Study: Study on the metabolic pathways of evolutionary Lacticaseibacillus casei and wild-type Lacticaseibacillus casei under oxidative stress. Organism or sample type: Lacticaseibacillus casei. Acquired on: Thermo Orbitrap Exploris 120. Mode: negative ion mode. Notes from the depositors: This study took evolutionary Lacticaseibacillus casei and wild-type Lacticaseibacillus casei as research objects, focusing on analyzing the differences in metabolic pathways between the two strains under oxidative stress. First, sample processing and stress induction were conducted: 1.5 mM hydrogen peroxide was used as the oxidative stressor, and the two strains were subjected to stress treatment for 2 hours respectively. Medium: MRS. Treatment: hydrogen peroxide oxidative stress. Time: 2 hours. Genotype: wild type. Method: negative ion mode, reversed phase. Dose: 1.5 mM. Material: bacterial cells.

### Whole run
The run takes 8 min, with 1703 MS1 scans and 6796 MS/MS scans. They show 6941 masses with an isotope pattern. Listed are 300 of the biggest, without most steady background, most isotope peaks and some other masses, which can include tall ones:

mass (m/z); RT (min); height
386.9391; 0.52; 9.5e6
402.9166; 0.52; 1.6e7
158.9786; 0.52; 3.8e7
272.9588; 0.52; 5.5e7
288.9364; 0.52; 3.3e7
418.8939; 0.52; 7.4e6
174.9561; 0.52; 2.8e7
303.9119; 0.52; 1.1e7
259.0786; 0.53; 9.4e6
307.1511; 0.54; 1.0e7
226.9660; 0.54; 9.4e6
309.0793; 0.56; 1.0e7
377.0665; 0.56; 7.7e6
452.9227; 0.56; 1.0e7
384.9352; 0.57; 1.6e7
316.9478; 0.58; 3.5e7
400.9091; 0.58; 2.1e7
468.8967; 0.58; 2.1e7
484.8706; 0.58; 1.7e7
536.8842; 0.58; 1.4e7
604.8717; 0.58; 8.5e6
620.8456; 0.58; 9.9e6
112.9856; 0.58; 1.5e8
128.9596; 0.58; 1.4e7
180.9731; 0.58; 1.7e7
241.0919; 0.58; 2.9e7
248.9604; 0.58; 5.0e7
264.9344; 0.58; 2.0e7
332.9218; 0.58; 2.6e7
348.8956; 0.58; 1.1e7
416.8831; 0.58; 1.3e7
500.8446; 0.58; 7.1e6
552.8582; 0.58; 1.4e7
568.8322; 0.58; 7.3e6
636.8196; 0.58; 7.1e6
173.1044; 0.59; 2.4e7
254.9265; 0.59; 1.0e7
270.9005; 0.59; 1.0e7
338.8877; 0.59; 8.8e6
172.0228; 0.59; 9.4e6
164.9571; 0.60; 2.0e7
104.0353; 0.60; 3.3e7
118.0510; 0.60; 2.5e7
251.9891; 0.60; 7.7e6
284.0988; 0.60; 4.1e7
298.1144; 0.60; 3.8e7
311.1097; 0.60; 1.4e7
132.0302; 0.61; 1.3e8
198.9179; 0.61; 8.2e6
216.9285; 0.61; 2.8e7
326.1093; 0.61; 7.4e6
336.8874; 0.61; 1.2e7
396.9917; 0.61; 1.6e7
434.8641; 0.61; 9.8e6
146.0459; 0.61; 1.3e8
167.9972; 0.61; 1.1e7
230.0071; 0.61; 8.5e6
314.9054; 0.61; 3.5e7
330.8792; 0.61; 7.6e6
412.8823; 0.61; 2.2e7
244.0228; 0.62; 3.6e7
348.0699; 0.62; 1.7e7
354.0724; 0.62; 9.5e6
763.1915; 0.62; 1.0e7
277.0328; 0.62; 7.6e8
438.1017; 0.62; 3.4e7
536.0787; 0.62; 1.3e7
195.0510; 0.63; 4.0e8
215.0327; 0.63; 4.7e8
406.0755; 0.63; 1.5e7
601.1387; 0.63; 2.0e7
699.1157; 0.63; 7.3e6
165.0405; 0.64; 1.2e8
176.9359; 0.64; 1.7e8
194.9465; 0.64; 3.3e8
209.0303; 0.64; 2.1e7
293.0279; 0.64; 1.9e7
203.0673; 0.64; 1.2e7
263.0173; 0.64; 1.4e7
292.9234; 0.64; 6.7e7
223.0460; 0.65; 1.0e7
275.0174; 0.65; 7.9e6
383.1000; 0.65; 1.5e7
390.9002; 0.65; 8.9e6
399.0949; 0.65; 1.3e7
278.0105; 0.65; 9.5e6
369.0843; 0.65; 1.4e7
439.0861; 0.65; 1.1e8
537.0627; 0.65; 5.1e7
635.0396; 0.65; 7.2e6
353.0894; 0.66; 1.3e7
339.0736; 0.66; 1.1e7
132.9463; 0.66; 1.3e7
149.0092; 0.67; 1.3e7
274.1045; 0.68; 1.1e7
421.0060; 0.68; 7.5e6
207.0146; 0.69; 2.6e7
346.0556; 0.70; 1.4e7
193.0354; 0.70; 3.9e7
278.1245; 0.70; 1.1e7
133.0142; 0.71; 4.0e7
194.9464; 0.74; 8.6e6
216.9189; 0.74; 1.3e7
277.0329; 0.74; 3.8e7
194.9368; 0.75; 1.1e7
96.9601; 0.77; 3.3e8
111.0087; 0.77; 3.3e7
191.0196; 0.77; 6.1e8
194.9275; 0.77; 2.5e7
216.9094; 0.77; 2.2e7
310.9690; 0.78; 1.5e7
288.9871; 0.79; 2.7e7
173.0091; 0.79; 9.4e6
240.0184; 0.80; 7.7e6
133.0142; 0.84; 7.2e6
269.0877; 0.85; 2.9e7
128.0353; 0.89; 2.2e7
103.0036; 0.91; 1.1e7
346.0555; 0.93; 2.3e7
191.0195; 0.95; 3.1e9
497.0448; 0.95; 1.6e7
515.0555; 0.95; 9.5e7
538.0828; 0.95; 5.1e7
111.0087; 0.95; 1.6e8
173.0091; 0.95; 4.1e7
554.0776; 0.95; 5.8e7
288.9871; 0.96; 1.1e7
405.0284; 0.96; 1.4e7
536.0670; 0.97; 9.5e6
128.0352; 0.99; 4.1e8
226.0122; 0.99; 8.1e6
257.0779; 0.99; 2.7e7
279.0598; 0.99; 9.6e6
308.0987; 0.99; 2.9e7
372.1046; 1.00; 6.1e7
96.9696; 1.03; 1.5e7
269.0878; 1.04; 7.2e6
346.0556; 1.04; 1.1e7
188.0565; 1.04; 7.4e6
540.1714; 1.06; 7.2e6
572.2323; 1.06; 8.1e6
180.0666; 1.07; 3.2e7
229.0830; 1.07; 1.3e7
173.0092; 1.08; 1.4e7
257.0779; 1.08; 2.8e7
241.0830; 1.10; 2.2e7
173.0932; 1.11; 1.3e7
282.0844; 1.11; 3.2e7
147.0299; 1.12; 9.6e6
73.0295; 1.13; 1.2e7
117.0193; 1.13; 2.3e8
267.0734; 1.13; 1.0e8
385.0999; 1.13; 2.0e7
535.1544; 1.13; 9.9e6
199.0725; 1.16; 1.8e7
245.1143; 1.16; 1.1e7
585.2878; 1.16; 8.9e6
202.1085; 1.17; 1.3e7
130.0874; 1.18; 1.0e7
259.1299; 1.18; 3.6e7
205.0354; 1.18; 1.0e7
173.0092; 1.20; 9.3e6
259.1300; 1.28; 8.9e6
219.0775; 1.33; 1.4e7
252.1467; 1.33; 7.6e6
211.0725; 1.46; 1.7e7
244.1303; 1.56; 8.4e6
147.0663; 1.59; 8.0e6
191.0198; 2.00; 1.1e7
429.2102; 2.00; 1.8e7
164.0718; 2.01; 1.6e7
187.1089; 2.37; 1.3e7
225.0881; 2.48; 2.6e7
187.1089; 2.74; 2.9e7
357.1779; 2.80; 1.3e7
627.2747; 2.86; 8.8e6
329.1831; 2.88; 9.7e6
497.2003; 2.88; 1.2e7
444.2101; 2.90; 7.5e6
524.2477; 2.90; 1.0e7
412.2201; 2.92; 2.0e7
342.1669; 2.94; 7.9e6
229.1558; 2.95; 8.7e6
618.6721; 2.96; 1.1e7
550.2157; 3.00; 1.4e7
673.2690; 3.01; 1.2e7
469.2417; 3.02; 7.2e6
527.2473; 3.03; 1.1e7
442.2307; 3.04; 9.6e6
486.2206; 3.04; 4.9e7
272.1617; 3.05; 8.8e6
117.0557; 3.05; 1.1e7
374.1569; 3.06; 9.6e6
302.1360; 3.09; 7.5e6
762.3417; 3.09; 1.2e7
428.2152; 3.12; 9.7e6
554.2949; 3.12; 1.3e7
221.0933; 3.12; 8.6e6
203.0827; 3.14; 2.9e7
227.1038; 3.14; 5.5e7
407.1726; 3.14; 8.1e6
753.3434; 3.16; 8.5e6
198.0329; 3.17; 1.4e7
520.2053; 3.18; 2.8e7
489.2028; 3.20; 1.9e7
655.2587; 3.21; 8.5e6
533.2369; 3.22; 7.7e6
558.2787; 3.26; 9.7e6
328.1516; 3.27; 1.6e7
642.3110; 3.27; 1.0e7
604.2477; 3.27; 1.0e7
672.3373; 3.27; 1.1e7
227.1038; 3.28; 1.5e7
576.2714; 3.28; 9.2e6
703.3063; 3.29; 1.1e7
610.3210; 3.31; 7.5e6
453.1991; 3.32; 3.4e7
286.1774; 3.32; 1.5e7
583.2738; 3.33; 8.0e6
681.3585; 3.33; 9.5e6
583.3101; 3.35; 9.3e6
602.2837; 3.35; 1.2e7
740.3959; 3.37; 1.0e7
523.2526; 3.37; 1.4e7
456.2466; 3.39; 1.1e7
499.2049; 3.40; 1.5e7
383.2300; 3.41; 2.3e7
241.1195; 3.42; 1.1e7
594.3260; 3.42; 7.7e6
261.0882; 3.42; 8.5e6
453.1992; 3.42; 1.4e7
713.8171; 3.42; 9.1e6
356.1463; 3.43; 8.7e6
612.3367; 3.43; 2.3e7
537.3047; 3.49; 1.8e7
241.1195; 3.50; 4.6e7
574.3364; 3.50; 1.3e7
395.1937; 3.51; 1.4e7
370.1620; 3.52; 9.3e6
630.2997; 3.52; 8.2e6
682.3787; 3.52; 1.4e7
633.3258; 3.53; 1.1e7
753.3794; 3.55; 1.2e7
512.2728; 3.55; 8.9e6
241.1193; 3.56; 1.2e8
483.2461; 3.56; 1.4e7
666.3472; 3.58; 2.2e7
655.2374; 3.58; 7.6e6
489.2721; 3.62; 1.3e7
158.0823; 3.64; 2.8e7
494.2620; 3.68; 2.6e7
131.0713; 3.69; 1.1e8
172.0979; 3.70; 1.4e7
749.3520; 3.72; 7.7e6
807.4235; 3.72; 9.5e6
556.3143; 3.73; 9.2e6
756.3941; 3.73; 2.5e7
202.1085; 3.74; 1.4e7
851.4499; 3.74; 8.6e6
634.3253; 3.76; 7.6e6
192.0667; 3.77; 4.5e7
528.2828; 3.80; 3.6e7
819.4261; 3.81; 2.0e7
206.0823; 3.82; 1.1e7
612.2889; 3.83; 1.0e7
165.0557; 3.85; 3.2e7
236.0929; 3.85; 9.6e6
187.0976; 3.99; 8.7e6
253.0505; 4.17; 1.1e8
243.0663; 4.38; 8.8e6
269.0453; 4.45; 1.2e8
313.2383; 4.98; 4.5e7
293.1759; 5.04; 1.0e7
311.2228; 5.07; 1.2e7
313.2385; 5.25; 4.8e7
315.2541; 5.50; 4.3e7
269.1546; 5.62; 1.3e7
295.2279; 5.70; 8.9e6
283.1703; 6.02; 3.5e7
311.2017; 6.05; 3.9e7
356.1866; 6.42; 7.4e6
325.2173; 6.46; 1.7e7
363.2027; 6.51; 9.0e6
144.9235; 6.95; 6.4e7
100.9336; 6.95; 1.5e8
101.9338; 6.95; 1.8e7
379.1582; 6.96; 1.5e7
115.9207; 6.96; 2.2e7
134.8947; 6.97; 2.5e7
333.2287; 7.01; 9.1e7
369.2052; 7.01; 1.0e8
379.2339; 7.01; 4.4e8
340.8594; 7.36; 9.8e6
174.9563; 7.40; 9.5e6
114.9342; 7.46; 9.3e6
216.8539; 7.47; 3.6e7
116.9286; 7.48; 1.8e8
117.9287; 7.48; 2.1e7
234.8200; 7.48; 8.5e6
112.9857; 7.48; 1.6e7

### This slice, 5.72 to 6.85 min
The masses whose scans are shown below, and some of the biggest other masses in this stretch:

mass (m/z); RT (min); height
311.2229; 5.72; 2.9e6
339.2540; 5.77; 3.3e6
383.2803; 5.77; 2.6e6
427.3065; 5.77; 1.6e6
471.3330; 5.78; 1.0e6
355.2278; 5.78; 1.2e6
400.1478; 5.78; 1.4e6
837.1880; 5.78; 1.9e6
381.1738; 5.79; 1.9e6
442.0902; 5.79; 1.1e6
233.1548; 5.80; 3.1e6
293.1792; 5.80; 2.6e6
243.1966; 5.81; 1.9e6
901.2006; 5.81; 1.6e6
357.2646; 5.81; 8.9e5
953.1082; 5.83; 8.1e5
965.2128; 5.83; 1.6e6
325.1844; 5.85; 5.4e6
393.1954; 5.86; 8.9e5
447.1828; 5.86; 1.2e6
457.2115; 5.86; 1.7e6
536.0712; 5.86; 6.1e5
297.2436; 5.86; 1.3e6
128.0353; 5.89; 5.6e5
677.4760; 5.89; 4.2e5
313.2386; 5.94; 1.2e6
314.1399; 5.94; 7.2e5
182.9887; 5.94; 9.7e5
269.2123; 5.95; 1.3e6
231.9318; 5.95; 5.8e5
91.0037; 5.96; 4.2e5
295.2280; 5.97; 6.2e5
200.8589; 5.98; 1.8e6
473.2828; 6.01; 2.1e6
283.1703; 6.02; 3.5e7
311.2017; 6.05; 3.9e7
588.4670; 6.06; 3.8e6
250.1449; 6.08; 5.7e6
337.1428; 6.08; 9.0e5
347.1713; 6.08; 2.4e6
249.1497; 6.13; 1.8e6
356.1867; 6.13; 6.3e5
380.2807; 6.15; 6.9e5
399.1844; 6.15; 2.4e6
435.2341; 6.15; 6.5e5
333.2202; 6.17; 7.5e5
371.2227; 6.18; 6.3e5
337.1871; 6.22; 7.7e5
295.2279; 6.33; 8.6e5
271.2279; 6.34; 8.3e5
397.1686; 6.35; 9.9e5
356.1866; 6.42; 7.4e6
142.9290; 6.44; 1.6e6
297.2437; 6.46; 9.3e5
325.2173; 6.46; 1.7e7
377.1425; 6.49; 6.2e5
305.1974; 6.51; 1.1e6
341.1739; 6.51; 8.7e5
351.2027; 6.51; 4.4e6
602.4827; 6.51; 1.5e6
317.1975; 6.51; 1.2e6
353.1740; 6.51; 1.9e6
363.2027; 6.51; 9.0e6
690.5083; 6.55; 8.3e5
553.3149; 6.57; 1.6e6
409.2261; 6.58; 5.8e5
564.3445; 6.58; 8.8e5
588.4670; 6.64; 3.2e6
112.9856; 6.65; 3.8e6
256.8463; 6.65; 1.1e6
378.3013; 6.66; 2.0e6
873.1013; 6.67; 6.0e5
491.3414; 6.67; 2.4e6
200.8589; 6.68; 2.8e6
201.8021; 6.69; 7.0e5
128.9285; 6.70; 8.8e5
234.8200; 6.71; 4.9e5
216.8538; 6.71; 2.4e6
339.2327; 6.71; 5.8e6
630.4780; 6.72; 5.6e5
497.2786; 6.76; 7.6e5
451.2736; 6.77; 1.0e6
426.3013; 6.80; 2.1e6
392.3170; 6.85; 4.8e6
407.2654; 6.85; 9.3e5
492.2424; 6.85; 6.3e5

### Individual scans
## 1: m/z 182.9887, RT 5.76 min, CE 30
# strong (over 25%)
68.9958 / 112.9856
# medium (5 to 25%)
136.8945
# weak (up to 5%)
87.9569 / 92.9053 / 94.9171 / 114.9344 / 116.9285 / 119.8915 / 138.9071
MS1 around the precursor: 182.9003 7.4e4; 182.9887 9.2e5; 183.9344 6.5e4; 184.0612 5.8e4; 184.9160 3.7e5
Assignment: Reads as inorganic or metal-containing ion. Confidence 0.80.

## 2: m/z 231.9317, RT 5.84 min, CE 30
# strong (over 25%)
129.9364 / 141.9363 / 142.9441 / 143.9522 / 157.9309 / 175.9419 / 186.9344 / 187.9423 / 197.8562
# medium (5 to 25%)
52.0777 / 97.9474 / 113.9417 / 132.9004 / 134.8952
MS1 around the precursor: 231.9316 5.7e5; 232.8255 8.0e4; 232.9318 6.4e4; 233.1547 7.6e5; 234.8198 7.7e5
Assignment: Reads as inorganic or metal-containing ion. Confidence 0.80.

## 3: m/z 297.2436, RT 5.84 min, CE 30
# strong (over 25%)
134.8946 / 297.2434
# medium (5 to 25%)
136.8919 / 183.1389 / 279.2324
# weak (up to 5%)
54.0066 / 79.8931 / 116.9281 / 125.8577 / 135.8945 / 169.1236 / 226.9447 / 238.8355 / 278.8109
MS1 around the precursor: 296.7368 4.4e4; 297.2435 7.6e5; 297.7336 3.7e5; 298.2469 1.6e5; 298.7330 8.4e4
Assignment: The ion is C18H33O3-.

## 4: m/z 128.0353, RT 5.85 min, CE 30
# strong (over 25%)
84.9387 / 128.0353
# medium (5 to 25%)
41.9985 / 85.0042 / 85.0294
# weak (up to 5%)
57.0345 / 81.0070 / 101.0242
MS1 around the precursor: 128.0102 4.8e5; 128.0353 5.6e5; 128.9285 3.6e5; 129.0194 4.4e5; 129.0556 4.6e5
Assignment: The ion is C5H6NO3-.

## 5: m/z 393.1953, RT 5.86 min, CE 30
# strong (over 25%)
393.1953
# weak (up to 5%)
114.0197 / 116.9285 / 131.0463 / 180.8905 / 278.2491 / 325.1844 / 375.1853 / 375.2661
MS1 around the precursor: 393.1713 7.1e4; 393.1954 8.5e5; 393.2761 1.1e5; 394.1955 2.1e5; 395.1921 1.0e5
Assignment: Losses from the precursor: H2O to 375.1853. By mass alone: 114.0197 C4H4NO3-.

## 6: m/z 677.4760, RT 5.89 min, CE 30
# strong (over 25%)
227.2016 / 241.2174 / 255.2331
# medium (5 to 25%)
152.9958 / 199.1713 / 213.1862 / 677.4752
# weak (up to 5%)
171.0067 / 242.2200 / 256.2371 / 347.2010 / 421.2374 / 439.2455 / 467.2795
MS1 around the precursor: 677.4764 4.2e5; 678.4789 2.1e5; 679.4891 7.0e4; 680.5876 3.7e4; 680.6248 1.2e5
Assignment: C36H70O9P-; most likely C36H71O9P as [M-H]-. No structure assigned. Confidence 0.93. Likely class: Glycerophospholipids.
Peak assignments: 152.9958: C3H6O5P-; 199.1713: C12H23O2-; 213.1862: C13H25O2-; 227.2016: C14H27O2-; 241.2174: C15H29O2-; 255.2331: C16H31O2-; 439.2455: C20H40O8P-; 677.4752: precursor

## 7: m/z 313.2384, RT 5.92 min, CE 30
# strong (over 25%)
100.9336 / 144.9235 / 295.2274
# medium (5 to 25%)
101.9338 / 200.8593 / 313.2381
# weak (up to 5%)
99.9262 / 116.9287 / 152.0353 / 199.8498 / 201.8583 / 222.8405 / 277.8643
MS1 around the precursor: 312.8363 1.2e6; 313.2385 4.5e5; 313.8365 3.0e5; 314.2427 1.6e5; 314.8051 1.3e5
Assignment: The ion is C18H33O4-. Much of the strong signal is not assigned to this ion. The spectrum may be mixed.

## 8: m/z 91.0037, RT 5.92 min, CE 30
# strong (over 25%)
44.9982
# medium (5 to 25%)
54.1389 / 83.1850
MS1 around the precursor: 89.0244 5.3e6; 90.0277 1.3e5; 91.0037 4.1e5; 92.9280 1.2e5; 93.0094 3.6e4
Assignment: The ion is C2H3O4-. This scan alone may not settle the call. Confidence 0.94.
Peak assignments: 44.9982: CHO2- (CH2O2 lost)

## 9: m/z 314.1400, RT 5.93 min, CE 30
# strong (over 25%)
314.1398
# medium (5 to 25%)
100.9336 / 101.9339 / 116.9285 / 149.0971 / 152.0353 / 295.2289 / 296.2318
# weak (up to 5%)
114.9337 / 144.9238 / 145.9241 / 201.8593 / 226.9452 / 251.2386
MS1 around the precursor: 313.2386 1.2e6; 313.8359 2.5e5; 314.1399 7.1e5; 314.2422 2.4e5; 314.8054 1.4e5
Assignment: C18H20NO4-; most likely C18H21NO4 as [M-H]-. No structure assigned. The spectrum may be mixed.

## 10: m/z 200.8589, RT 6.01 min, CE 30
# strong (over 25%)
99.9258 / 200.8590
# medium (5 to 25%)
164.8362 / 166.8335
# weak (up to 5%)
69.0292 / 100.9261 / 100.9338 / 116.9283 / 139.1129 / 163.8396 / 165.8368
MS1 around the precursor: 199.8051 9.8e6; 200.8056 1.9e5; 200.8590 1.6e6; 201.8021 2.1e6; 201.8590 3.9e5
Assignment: Reads as inorganic or metal-containing ion. Confidence 0.80.

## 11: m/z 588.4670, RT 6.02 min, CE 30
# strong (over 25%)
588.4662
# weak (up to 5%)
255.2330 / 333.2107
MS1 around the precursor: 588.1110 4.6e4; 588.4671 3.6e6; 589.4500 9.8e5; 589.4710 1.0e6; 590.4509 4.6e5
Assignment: Tentative composition C33H66NO5S-. Confidence 0.54.
Structure candidates for C33H67NO5S [M-H]-, most likely first: 2-(hexadecanoylamino)-3-hydroxyheptadecane-1-sulfonic acid, CCCCCCCCCCCCCCCC(=O)NC(CS(=O)(=O)O)C(O)CCCCCCCCCCCCCC (0.21); not listed (0.79)
Peak assignments: 255.2330: C16H31O2-; 333.2107: C17H33O4S-; 588.4662: precursor

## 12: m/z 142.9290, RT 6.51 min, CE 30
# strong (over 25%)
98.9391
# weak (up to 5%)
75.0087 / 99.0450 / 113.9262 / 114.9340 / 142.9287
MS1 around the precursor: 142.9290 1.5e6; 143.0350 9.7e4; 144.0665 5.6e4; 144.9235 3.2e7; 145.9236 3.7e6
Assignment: Reads as inorganic or metal-containing ion. Confidence 0.80.

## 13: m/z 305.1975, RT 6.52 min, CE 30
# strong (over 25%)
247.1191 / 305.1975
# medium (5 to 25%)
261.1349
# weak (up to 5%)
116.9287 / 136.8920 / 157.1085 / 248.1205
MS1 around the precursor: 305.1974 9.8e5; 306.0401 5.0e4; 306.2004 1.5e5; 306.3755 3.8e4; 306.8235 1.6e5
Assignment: Tentative composition C15H29O6-. Another ion of the same compound would help confirm this. Confidence 0.89.
Peak assignments: 247.1191: C11H19O6- (C4H10 lost); 261.1349: C12H21O6- (C3H8 lost); 305.1975: precursor

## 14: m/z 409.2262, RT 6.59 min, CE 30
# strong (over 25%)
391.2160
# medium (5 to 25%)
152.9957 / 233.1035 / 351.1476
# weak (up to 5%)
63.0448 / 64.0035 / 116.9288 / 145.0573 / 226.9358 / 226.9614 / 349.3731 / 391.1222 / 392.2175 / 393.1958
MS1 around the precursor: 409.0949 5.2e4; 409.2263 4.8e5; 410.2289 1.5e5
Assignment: Losses from the precursor: H2O to 391.2160. Ranked ion formulas (unconfirmed): C21H34N2O4P- 0.18; C19H37O7S- 0.16.

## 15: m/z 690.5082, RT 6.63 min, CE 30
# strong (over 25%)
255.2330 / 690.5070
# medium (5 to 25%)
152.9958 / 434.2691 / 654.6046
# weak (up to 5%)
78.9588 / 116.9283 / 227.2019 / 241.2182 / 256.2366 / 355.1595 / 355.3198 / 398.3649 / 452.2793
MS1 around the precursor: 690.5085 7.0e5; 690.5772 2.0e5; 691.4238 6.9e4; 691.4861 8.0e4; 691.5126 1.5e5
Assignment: C37H73NO8P-; most likely C37H74NO8P as [M-H]-. No structure assigned. Confidence 0.99.
Structure candidates for C37H74NO8P [M-H]-, most likely first: LNAPE 16:0/N-16:0, CCCCCCCCCCCCCCCC(=O)NCCOP(=O)(O)OCC(O)COC(=O)CCCCCCCCCCCCCCC (0.22); CCCCCCCCCCCCCCCC(=O)OCC(COC(=O)CCCCCCCCCCCCCCC)OP(=O)(O)OCCN (0.06); not listed (0.72)
Peak assignments: 152.9958: C3H6O5P-; 241.2182: C15H29O2-; 255.2330: C16H31O2-; 690.5070: precursor

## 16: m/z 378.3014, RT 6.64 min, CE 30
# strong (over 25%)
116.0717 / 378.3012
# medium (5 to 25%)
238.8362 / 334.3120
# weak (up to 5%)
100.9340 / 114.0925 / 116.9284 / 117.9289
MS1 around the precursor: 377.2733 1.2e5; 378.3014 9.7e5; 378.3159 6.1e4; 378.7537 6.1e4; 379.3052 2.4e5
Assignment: A weak lead: FA 18:2 amide of valine, C23H41NO3, [M-H]-. Confidence 0.60.
Peak assignments: 116.0717: C5H10NO2-; 334.3120: C22H40NO- (CO2 lost); 378.3012: precursor

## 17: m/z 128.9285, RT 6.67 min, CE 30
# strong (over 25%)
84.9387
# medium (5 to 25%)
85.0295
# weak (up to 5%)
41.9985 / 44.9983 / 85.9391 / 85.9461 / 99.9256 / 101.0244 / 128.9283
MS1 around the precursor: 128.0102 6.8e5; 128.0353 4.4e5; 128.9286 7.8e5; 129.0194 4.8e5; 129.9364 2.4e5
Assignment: Reads as inorganic or metal-containing ion. Confidence 0.80. The spectrum may be mixed.

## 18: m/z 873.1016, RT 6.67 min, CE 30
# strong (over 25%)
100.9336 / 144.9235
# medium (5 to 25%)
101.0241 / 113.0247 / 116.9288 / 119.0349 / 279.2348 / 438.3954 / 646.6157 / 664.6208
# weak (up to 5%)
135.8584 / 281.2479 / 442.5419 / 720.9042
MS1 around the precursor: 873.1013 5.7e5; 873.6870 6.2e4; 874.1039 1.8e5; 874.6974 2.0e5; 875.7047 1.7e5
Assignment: By mass alone: 119.0349 C4H7O4-, 113.0247 C5H5O3-, 101.0241 C4H5O3-.

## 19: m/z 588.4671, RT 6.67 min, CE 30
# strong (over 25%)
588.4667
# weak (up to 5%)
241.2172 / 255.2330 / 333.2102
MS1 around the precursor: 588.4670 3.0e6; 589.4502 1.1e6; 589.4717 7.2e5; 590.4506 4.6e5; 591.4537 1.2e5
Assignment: Tentative composition C33H66NO5S-. Confidence 0.54.
Structure candidates for C33H67NO5S [M-H]-, most likely first: 2-(hexadecanoylamino)-3-hydroxyheptadecane-1-sulfonic acid, CCCCCCCCCCCCCCCC(=O)NC(CS(=O)(=O)O)C(O)CCCCCCCCCCCCCC (0.21); not listed (0.79)
Peak assignments: 241.2172: C15H29O2-; 255.2330: C16H31O2-; 333.2102: C17H33O4S-; 588.4667: precursor

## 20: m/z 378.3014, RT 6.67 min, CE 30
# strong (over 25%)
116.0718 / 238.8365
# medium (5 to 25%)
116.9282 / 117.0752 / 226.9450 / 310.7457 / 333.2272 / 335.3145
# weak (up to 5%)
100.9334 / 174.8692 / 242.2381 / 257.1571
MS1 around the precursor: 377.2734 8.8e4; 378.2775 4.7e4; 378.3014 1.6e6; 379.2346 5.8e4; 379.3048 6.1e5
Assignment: Tentative composition C23H40NO3-. Confidence 0.82.
Peak assignments: 116.0718: C5H10NO2-

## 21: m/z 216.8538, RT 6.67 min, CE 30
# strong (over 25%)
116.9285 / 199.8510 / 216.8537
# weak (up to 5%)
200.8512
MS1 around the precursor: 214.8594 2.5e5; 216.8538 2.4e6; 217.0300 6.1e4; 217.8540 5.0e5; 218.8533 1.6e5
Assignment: Reads as inorganic or metal-containing ion. Confidence 0.80.

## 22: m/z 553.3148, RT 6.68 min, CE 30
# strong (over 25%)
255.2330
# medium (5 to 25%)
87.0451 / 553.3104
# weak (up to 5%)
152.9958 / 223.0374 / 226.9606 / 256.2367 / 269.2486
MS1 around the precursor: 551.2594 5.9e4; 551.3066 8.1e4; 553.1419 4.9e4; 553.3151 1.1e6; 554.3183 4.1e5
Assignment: Tentative composition C26H50O10P-.
Peak assignments: 87.0451: C4H7O2-; 152.9958: C3H6O5P-; 255.2330: C16H31O2-; 553.3104: precursor

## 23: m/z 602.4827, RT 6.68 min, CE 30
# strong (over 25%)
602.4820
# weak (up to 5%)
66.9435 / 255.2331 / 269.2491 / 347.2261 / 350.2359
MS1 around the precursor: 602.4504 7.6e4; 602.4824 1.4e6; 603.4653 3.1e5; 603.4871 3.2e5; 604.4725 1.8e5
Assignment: Tentative composition C34H68NO5S-.

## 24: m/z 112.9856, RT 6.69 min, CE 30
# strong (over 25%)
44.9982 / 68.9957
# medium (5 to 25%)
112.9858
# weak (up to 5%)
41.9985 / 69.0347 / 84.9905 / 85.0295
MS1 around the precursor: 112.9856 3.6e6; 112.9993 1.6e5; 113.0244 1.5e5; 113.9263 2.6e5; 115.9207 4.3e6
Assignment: Tentative composition C2F3O2-. Much of the strong signal is not assigned to this ion.

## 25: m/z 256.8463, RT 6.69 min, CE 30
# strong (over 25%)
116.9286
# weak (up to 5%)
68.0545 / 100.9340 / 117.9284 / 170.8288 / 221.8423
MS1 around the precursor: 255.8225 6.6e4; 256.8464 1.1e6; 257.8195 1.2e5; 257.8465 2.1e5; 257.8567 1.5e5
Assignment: Reads as inorganic or metal-containing ion. Confidence 0.80.

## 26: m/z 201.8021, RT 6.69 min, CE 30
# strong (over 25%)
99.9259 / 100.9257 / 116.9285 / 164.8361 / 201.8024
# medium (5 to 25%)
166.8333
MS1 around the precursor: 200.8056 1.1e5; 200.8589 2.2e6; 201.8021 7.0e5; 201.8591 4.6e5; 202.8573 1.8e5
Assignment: Reads as inorganic or metal-containing ion. Confidence 0.80.

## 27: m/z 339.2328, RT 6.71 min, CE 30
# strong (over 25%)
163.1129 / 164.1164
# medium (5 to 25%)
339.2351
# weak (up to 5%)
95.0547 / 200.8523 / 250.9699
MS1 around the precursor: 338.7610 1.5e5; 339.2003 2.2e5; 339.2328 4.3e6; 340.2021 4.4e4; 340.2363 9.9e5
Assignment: C23H31O2-; most likely C23H32O2 as [M-H]-. No structure assigned. Confidence 0.84.
Structure candidates for C23H32O2 [M-H]-, most likely first: 2,2`-Methylenebis(6-tert-butyl-p-cresol), Cc1cc(Cc2cc(C)cc(C(C)(C)C)c2O)c(O)c(C(C)(C)C)c1 (0.43); not listed (0.57)
Peak assignments: 163.1129: C11H15O-; 339.2351: precursor

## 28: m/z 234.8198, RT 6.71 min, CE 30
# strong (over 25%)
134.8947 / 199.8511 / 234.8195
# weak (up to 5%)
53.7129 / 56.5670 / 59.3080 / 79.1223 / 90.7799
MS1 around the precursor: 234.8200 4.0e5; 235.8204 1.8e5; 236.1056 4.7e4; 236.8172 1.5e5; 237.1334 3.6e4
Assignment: Reads as inorganic or metal-containing ion. Confidence 0.80.

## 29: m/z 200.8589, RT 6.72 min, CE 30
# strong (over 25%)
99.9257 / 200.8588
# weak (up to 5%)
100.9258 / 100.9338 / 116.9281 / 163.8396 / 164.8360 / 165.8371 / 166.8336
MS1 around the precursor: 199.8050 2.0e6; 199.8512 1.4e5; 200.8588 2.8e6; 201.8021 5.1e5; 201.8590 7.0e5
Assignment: Reads as inorganic or metal-containing ion. Confidence 0.80.

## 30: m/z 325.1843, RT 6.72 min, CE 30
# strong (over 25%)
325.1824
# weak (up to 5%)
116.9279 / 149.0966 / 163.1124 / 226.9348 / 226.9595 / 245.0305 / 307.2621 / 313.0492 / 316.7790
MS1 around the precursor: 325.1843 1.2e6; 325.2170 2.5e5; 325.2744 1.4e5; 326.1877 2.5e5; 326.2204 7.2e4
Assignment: Tentative composition C18H29O3S-. This scan alone may not settle the call.

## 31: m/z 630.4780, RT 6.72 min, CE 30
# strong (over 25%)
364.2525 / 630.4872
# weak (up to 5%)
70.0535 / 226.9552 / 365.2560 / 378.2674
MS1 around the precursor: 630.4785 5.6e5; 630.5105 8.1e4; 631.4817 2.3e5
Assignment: Ranked ion formulas (unconfirmed): C35H68NO6S- 0.46.

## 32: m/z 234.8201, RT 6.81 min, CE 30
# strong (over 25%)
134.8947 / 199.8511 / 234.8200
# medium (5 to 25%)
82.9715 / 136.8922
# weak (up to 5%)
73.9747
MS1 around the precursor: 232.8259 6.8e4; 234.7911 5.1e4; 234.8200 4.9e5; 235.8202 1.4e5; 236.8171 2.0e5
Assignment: Reads as inorganic or metal-containing ion. This scan alone may not settle the call. Confidence 0.78.

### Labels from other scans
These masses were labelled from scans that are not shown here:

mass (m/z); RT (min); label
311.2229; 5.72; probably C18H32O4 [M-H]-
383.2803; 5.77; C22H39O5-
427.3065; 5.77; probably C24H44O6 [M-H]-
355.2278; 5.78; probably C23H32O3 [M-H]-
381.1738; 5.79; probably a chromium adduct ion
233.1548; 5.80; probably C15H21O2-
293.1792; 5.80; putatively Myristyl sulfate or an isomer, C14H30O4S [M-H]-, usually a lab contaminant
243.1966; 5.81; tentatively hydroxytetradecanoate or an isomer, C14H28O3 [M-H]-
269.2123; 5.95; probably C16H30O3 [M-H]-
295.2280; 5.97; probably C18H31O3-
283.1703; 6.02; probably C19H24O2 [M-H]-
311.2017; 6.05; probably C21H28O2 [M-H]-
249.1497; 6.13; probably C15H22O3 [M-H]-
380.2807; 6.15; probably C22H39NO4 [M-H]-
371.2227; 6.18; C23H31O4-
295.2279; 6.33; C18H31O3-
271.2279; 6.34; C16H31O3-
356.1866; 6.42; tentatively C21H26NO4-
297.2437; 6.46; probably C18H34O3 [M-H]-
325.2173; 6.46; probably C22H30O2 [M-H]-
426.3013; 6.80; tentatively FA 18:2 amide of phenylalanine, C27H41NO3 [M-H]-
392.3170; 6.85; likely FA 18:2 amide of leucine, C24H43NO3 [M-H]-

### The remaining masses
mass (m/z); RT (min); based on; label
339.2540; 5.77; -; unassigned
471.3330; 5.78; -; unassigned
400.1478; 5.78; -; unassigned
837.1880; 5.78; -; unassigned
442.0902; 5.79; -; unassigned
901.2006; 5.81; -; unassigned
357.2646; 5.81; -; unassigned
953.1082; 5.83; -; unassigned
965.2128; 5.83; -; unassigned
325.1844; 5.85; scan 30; tentatively C18H29O3S-
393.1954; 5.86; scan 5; unassigned
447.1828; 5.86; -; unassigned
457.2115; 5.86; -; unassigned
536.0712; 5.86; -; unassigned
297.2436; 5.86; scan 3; probably C18H33O3-
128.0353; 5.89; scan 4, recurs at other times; probably C5H6NO3- (perhaps background, or a peak's tail)
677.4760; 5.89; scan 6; probably C36H71O9P [M-H]-
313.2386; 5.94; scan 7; probably C18H33O4- (the spectrum may be mixed)
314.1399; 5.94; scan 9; probably C18H21NO4 [M-H]- (the spectrum may be mixed)
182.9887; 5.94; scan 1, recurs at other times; probably an inorganic or metal-containing ion (perhaps background, or a peak's tail)
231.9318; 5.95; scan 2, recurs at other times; probably an inorganic or metal-containing ion (perhaps background, or a peak's tail)
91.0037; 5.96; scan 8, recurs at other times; probably C2H3O4- (perhaps background, or a peak's tail)
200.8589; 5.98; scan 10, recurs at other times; probably an inorganic or metal-containing ion (perhaps background, or a peak's tail)
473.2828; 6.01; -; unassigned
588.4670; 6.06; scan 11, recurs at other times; tentatively C33H66NO5S- (perhaps background, or a peak's tail)
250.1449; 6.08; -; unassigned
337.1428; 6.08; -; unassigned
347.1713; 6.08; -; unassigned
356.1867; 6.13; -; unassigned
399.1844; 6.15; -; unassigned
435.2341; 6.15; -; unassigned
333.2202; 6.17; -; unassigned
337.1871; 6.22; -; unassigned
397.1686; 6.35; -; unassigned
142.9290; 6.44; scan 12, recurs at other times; probably an inorganic or metal-containing ion (perhaps background, or a peak's tail)
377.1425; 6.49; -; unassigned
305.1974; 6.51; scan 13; tentatively C15H29O6-, which with 351.2027 and 341.1739 fits [M-H]- of C15H30O6
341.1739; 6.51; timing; probably [M+Cl]- of the molecule that gives 305.1974 (tentatively C15H30O6)
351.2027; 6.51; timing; probably [M+HCOO]- of the molecule that gives 305.1974 (tentatively C15H30O6)
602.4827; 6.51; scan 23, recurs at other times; tentatively C34H68NO5S- (perhaps background, or a peak's tail)
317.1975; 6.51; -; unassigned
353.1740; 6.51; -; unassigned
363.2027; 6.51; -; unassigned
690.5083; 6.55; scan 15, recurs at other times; probably C37H74NO8P [M-H]- (perhaps background, or a peak's tail)
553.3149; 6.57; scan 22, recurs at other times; tentatively C26H50O10P- (perhaps background, or a peak's tail)
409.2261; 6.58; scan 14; unassigned
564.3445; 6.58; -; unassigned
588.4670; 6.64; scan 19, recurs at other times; tentatively C33H66NO5S- (perhaps background, or a peak's tail)
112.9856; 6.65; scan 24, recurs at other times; tentatively C2F3O2- (the spectrum may be mixed) (perhaps background, or a peak's tail)
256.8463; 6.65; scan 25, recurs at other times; probably an inorganic or metal-containing ion (perhaps background, or a peak's tail)
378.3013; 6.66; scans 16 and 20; tentatively FA 18:2 amide of valine, C23H41NO3 [M-H]-
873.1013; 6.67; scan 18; unassigned
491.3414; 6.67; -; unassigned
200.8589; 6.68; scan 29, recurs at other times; probably an inorganic or metal-containing ion (perhaps background, or a peak's tail)
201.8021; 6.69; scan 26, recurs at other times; probably an inorganic or metal-containing ion (perhaps background, or a peak's tail)
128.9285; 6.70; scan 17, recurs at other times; probably an inorganic or metal-containing ion (perhaps background, or a peak's tail)
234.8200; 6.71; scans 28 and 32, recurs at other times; probably an inorganic or metal-containing ion (perhaps background, or a peak's tail)
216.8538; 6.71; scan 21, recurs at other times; probably an inorganic or metal-containing ion (perhaps background, or a peak's tail)
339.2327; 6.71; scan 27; probably C23H32O2 [M-H]-
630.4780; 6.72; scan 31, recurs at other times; unassigned (perhaps background, or a peak's tail)
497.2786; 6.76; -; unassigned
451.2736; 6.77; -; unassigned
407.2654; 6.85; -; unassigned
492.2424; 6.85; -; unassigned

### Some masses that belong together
- At 6.51 min, 3 masses probably come from one molecule, C15H30O6: 305.1974 [M-H]-, 351.2027 [M+HCOO]- and 341.1739 [M+Cl]-.